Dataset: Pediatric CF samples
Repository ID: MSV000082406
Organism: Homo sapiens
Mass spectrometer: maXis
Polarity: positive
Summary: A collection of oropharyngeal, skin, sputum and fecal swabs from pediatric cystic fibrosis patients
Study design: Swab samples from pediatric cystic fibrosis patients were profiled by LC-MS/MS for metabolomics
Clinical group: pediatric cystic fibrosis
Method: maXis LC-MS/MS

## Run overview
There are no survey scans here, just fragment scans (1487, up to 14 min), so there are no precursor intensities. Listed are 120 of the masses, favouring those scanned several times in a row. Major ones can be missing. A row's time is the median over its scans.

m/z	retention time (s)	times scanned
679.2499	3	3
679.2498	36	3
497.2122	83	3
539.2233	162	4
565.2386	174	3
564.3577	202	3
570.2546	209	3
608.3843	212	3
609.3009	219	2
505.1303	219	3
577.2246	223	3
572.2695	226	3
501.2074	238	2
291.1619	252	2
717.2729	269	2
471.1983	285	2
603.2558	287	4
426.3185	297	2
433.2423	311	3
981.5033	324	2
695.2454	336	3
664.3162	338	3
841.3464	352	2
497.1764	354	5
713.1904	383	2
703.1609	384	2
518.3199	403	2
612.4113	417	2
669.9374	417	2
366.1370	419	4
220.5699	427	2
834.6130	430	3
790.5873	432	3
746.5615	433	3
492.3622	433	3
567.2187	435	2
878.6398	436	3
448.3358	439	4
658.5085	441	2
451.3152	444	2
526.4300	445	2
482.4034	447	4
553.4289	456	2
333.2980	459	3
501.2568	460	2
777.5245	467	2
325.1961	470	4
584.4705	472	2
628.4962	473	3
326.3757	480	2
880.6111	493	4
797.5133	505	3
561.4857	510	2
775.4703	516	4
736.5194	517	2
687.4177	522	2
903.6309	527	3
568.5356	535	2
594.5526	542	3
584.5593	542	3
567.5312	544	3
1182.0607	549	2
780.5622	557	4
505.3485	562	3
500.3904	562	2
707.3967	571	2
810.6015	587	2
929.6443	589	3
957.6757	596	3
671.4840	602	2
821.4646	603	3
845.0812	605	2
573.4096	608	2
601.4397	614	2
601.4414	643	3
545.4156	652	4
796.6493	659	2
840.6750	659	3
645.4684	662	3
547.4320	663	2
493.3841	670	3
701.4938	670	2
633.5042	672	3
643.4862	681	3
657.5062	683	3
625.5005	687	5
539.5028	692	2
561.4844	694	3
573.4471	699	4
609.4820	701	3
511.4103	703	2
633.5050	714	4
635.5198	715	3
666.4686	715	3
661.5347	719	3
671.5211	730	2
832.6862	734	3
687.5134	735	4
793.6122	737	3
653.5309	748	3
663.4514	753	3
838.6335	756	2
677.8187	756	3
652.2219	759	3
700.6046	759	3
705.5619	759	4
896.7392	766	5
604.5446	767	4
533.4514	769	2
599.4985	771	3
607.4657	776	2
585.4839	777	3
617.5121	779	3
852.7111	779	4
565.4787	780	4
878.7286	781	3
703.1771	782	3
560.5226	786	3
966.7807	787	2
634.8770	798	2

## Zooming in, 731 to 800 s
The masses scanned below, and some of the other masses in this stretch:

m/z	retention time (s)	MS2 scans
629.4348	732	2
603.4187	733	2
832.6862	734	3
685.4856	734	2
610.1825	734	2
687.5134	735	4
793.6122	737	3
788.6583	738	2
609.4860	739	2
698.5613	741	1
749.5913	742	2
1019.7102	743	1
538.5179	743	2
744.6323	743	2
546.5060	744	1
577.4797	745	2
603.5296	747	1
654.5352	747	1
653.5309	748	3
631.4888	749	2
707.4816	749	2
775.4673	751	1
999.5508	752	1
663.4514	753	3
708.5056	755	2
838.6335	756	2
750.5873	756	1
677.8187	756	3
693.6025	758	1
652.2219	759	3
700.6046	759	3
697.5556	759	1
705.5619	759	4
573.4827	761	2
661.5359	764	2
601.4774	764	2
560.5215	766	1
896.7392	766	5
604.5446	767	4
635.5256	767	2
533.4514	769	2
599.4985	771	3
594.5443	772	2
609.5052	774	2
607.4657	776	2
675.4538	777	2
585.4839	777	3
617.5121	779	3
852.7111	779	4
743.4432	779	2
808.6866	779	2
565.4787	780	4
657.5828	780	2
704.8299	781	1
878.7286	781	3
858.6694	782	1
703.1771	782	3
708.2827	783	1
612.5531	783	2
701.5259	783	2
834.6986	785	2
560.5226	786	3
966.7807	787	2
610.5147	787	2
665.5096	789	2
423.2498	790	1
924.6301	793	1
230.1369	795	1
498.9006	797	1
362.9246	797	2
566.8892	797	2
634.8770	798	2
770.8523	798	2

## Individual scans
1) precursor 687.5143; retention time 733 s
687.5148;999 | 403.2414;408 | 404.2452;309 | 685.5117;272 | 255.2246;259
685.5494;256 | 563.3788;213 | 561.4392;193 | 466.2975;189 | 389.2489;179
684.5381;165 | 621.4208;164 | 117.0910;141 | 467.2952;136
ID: By mass alone: 117.0910 C6H13O2+.

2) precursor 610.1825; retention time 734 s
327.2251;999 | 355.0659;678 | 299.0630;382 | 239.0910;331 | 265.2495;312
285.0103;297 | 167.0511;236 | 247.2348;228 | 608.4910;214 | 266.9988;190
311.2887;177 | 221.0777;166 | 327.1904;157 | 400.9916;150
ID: Reads as siloxane background ion. A better scan would help confirm this. (p = 0.93)

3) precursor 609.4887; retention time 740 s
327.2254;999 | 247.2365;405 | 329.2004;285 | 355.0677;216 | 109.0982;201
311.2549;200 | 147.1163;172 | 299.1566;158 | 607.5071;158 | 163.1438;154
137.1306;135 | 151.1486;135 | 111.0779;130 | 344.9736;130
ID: By mass alone: 163.1438 C7H19N2O2+, 147.1163 C11H15+.

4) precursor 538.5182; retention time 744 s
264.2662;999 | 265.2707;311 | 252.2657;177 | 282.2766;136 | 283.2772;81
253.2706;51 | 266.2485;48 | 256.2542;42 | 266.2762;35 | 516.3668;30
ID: ceramide; Cer 18:1;O2/16:0; C34H67NO3; [M+H]+.

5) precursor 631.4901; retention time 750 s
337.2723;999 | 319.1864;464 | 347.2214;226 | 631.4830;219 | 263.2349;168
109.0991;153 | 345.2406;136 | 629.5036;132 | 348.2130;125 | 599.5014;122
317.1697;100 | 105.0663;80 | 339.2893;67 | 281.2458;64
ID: Best ion formula, uncertain: C37H68NaO6+. This ion alone may not settle the call. (p = 0.70).
Annotated peaks:
m/z 631.4830 C37H68NaO6+ precursor
m/z 347.2214 C21H31O4+
m/z 339.2893 C21H39O3+
m/z 337.2723 C21H37O3+
m/z 319.1864 C17H28NaO4+
m/z 281.2458 C18H33O2+

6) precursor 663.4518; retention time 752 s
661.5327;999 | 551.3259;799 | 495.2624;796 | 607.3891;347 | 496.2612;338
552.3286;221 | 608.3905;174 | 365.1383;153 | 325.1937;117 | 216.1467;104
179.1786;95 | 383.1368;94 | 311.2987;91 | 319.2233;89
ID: Composition C42H64O4P+; not identified further. A better scan would help confirm this. (p = 0.97).
Annotated peaks:
m/z 607.3891 C38H56O4P+ (C4H8 lost)
m/z 551.3259 C34H48O4P+
m/z 495.2624 C30H40O4P+
m/z 325.1937 C25H25+
m/z 179.1786 C13H23+

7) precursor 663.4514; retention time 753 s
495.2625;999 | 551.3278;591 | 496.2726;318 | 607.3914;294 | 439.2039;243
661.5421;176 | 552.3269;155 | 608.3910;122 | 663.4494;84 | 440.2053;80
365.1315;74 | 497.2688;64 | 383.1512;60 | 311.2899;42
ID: [M+H]+ of C42H63O4P, probably Tris(2,4-di-tert-butylphenyl)phosphate, CC(C)(C)c1ccc(OP(=O)(Oc2ccc(C(C)(C)C)cc2C(C)(C)C)Oc2ccc(C(C)(C)C)cc2C(C)(C)C)c(C(C)(C)C)c1. (p = 0.81). Class: Organic phosphoric acids and derivatives.
Annotated peaks:
m/z 663.4494 C42H64O4P+ precursor
m/z 607.3914 C38H56O4P+ (C4H8 lost)
m/z 551.3278 C34H48O4P+
m/z 496.2726 C30H41O4P+•
m/z 495.2625 C30H40O4P+
m/z 439.2039 C26H32O4P+
Structure candidates for C42H63O4P [M+H]+, most likely first:
Tris(2,4-di-tert-butylphenyl)phosphate, CC(C)(C)c1ccc(OP(=O)(Oc2ccc(C(C)(C)C)cc2C(C)(C)C)Oc2ccc(C(C)(C)C)cc2C(C)(C)C)c(C(C)(C)C)c1, p=0.81
something else, p=0.19

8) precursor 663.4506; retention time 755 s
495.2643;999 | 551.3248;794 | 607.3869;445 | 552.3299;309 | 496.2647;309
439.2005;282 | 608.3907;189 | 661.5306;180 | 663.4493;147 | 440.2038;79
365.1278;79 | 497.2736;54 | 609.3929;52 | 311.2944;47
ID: Putatively Tris(2,4-di-tert-butylphenyl)phosphate (C42H63O4P, [M+H]+): CC(C)(C)c1ccc(OP(=O)(Oc2ccc(C(C)(C)C)cc2C(C)(C)C)Oc2ccc(C(C)(C)C)cc2C(C)(C)C)c(C(C)(C)C)c1. Compound class: Organic phosphoric acids and derivatives.
Annotated peaks:
m/z 663.4493 C42H64O4P+ precursor
m/z 607.3869 C38H56O4P+ (C4H8 lost)
m/z 551.3248 C34H48O4P+
m/z 495.2643 C30H40O4P+
m/z 439.2005 C26H32O4P+

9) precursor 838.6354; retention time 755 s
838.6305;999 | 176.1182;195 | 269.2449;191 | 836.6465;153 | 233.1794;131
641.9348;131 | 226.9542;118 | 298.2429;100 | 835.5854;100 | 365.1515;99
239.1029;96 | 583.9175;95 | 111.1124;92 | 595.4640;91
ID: Best ion formula, uncertain: C46H89NNaO10+. This ion alone may not settle the call.

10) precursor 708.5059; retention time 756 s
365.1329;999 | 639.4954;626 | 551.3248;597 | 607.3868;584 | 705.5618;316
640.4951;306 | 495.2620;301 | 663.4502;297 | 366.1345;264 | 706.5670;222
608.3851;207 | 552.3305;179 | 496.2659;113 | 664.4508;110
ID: Precursor loses C2H7N to 663.4502. Formula candidates: C37H76NO7P2+, score 0.18.

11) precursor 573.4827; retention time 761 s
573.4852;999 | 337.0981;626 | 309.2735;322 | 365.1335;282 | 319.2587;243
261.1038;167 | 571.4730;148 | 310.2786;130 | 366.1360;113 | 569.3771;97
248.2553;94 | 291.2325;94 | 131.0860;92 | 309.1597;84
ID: By mass alone: 131.0860 C10H11+.

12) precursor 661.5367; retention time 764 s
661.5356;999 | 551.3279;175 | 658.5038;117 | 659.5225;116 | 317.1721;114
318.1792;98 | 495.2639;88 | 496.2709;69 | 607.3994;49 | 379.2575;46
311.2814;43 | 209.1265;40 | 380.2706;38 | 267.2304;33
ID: Best ion formula, uncertain: C39H74NaO6+. This spectrum alone may not be enough to confirm it.

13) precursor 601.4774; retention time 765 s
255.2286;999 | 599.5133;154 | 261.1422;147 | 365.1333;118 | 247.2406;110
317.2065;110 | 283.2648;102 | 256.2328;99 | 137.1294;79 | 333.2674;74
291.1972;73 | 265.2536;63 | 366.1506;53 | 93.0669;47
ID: Best ion formula, uncertain: C38H65O5+. A better scan would help confirm this. Some main peaks are unassigned, so the spectrum may be mixed.

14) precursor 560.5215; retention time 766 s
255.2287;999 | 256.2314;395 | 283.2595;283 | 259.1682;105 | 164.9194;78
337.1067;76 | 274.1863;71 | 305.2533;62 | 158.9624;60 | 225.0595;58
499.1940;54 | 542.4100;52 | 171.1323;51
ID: Best ion formula, uncertain: C33H70NO5+. A better scan would help confirm this. Some main peaks are unassigned, so the spectrum may be mixed.

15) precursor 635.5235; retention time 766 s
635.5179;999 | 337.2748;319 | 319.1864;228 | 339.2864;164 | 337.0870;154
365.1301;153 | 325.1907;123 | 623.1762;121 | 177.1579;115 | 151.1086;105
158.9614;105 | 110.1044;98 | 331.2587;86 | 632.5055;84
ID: No confident match or formula.

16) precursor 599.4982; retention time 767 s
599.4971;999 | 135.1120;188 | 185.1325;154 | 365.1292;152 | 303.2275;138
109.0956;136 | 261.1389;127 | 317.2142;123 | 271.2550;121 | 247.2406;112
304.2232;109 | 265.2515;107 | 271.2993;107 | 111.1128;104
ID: Best ion formula, uncertain: C37H68NaO4+. This ion alone may not settle the call.

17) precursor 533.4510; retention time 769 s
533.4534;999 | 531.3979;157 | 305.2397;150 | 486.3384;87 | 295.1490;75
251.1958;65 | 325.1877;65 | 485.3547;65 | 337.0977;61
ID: Composition C32H62NaO4+; not identified further. This ion alone may not settle the call.

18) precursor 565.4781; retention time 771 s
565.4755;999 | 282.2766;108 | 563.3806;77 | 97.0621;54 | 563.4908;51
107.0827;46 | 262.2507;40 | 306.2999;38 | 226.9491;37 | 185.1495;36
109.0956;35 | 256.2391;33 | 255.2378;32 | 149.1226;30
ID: Best ion formula, uncertain: C33H66NaO5+. This ion alone may not settle the call.

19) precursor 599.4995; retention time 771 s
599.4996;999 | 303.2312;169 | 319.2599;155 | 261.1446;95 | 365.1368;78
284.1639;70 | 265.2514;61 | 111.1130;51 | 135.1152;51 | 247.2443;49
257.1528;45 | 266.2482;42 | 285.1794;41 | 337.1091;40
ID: Best ion formula, uncertain: C37H68NaO4+. This ion alone may not settle the call.

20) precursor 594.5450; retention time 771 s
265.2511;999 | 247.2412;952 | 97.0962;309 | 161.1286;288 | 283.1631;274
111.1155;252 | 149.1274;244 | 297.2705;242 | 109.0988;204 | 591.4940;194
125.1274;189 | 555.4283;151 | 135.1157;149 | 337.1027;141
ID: Ion C37H72NO4+, likely [M+NH4]+ of C37H68O4; structure open. Some main peaks are unassigned, so the spectrum may be mixed.

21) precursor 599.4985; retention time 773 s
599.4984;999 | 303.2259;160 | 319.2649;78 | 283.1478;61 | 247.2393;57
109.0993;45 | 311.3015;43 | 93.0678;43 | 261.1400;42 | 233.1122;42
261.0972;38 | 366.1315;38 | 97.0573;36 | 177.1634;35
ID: Appears at about the same time as scan 20, and the two masses fit one molecule, C37H68O4, as [M+NH4]+ there and [M+Na]+ here. So this ion is probably C37H68NaO4+.

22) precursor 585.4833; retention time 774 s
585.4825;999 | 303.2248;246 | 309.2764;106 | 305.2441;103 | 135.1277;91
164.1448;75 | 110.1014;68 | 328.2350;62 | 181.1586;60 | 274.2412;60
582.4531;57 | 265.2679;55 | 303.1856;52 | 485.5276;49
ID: Best ion formula, uncertain: C36H66NaO4+. A better scan would help confirm this.

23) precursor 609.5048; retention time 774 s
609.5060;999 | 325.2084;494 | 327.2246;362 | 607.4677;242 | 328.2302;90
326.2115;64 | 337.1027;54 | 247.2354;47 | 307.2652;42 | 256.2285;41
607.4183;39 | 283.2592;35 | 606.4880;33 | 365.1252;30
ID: Best ion formula, uncertain: C37H69O6+. A better scan would help confirm this.

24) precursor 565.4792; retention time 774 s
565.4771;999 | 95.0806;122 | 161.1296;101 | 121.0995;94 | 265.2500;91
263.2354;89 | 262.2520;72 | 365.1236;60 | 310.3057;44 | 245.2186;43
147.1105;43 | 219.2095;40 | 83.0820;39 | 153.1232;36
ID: Composition C33H66NaO5+; not identified further. This ion alone may not settle the call.

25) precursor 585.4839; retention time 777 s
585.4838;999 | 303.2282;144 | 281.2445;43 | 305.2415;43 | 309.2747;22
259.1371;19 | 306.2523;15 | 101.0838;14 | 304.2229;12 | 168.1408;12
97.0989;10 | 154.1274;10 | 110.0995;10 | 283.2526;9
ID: Composition C36H66NaO4+; not identified further. (p = 0.95).
Annotated peaks:
m/z 585.4838 C36H66NaO4+ precursor
m/z 309.2747 C18H38NaO2+
m/z 303.2282 C18H32NaO2+
m/z 281.2445 C16H34NaO2+

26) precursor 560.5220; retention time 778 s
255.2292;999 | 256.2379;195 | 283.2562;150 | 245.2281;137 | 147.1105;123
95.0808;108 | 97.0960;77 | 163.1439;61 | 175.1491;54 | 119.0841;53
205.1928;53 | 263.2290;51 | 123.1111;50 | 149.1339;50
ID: Composition C33H70NO5+; not identified further. A better scan would help confirm this. Some main peaks are unassigned, so the spectrum may be mixed.

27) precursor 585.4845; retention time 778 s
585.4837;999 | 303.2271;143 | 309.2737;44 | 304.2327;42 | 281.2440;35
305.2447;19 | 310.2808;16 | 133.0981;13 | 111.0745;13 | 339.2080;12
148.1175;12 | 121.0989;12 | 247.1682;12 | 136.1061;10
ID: Best ion formula, uncertain: C36H66NaO4+. (p = 0.53).
Annotated peaks:
m/z 585.4837 C36H66NaO4+ precursor
m/z 305.2447 C18H34NaO2+
m/z 303.2271 C18H32NaO2+
m/z 281.2440 C16H34NaO2+
m/z 247.1682 C16H23O2+

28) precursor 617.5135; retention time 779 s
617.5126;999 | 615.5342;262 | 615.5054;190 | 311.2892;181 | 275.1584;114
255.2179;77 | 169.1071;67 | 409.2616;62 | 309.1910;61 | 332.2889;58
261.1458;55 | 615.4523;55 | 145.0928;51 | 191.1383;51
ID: Best ion formula, uncertain: C39H69O5+. A better scan would help confirm this.

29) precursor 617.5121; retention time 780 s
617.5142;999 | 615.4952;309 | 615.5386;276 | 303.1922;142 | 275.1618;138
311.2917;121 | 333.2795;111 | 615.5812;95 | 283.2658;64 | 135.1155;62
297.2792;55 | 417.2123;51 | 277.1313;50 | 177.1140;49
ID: Best ion formula, uncertain: C39H69O5+. A better scan would help confirm this.

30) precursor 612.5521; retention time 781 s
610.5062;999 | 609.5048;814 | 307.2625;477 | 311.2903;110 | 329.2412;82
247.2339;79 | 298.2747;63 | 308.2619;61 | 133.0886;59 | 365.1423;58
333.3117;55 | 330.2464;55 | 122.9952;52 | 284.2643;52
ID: Best ion formula, uncertain: C37H74NO5+. A better scan would help confirm this. Some main peaks are unassigned, so the spectrum may be mixed.

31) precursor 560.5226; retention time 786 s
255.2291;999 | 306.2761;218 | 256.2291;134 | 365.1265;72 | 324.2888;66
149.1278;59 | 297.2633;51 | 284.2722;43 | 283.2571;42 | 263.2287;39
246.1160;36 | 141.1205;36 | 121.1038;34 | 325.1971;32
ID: Best ion formula, uncertain: C33H70NO5+. A better scan would help confirm this. Some main peaks are unassigned, so the spectrum may be mixed.

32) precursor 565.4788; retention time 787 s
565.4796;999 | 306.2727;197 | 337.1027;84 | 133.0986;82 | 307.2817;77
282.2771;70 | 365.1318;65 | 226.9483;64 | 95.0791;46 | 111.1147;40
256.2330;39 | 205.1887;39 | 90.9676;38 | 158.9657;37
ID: Best ion formula, uncertain: C33H66NaO5+. This ion alone may not settle the call.

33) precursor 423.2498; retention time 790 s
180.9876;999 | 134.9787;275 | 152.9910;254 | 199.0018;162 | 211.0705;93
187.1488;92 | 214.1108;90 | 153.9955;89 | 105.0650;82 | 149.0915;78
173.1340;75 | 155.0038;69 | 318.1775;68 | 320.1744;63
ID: Best ion formula, uncertain: C20H40O7P+. Some main peaks are unassigned, so the spectrum may be mixed.

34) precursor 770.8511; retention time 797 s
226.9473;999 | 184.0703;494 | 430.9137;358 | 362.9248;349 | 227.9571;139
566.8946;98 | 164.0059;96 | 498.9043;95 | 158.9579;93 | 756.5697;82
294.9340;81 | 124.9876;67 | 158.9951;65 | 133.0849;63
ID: Reads as salt cluster ion. A better scan would help confirm this. (p = 0.88)

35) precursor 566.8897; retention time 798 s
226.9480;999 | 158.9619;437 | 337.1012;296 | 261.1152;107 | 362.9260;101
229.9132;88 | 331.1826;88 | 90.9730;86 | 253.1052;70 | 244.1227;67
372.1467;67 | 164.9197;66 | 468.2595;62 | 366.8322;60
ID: Reads as salt cluster ion. (p = 0.80)

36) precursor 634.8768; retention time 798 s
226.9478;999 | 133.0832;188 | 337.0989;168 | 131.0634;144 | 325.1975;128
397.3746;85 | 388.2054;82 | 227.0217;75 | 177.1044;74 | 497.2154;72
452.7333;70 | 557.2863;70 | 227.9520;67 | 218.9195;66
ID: Reads as salt cluster ion. A better scan would help confirm this. (p = 0.78)

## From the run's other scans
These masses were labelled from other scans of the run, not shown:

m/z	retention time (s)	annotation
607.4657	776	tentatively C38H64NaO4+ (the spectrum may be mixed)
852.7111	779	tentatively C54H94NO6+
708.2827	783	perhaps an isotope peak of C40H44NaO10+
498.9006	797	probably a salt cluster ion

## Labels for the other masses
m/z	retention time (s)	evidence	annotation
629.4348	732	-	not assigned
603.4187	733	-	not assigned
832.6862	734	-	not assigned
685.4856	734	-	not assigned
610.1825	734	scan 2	probably a siloxane background ion
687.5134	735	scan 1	not assigned
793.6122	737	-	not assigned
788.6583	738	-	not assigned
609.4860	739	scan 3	not assigned
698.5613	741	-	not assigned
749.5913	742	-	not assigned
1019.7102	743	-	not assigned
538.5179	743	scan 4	Cer 18:1;O2/16:0, C34H67NO3 [M+H]+
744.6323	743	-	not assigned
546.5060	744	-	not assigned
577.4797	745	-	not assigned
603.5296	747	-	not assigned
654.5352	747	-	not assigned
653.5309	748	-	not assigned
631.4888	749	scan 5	tentatively C37H68NaO6+
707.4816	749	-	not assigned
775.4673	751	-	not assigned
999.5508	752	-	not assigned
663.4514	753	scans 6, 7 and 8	likely Tris(2,4-di-tert-butylphenyl)phosphate, C42H63O4P [M+H]+, usually a lab contaminant
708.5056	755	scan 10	not assigned
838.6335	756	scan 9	tentatively C46H89NNaO10+
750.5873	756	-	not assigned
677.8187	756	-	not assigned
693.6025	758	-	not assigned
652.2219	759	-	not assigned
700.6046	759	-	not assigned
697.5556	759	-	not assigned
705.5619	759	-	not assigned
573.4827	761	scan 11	not assigned
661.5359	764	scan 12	tentatively C39H74NaO6+
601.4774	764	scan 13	tentatively C38H65O5+ (the spectrum may be mixed)
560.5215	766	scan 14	tentatively C33H70NO5+ (the spectrum may be mixed)
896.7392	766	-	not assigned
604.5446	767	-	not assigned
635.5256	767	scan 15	not assigned
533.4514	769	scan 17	probably C32H62NaO4+
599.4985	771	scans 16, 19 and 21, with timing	probably [M+Na]+ of the molecule that gives 594.5443 (C37H68O4)
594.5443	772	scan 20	probably C37H68O4 [M+NH4]+ (the spectrum may be mixed)
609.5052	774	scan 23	tentatively C37H69O6+
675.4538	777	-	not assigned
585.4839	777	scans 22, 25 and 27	tentatively C36H66NaO4+
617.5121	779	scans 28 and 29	tentatively C39H69O5+
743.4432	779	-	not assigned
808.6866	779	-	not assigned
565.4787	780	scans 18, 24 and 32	tentatively C33H66NaO5+
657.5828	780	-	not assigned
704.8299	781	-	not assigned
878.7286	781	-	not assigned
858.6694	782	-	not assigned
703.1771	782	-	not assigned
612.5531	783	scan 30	tentatively C37H74NO5+ (the spectrum may be mixed)
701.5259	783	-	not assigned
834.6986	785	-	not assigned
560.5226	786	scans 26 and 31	probably C33H70NO5+ (the spectrum may be mixed)
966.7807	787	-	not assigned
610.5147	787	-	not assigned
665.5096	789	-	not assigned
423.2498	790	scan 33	tentatively C20H40O7P+ (the spectrum may be mixed)
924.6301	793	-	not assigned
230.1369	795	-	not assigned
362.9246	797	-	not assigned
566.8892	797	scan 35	probably a salt cluster ion
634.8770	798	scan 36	probably a salt cluster ion
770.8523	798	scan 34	probably a salt cluster ion

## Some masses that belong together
- At 772 s, 2 masses probably come from one molecule, C37H68O4: 594.5443 [M+NH4]+ and 599.4985 [M+Na]+.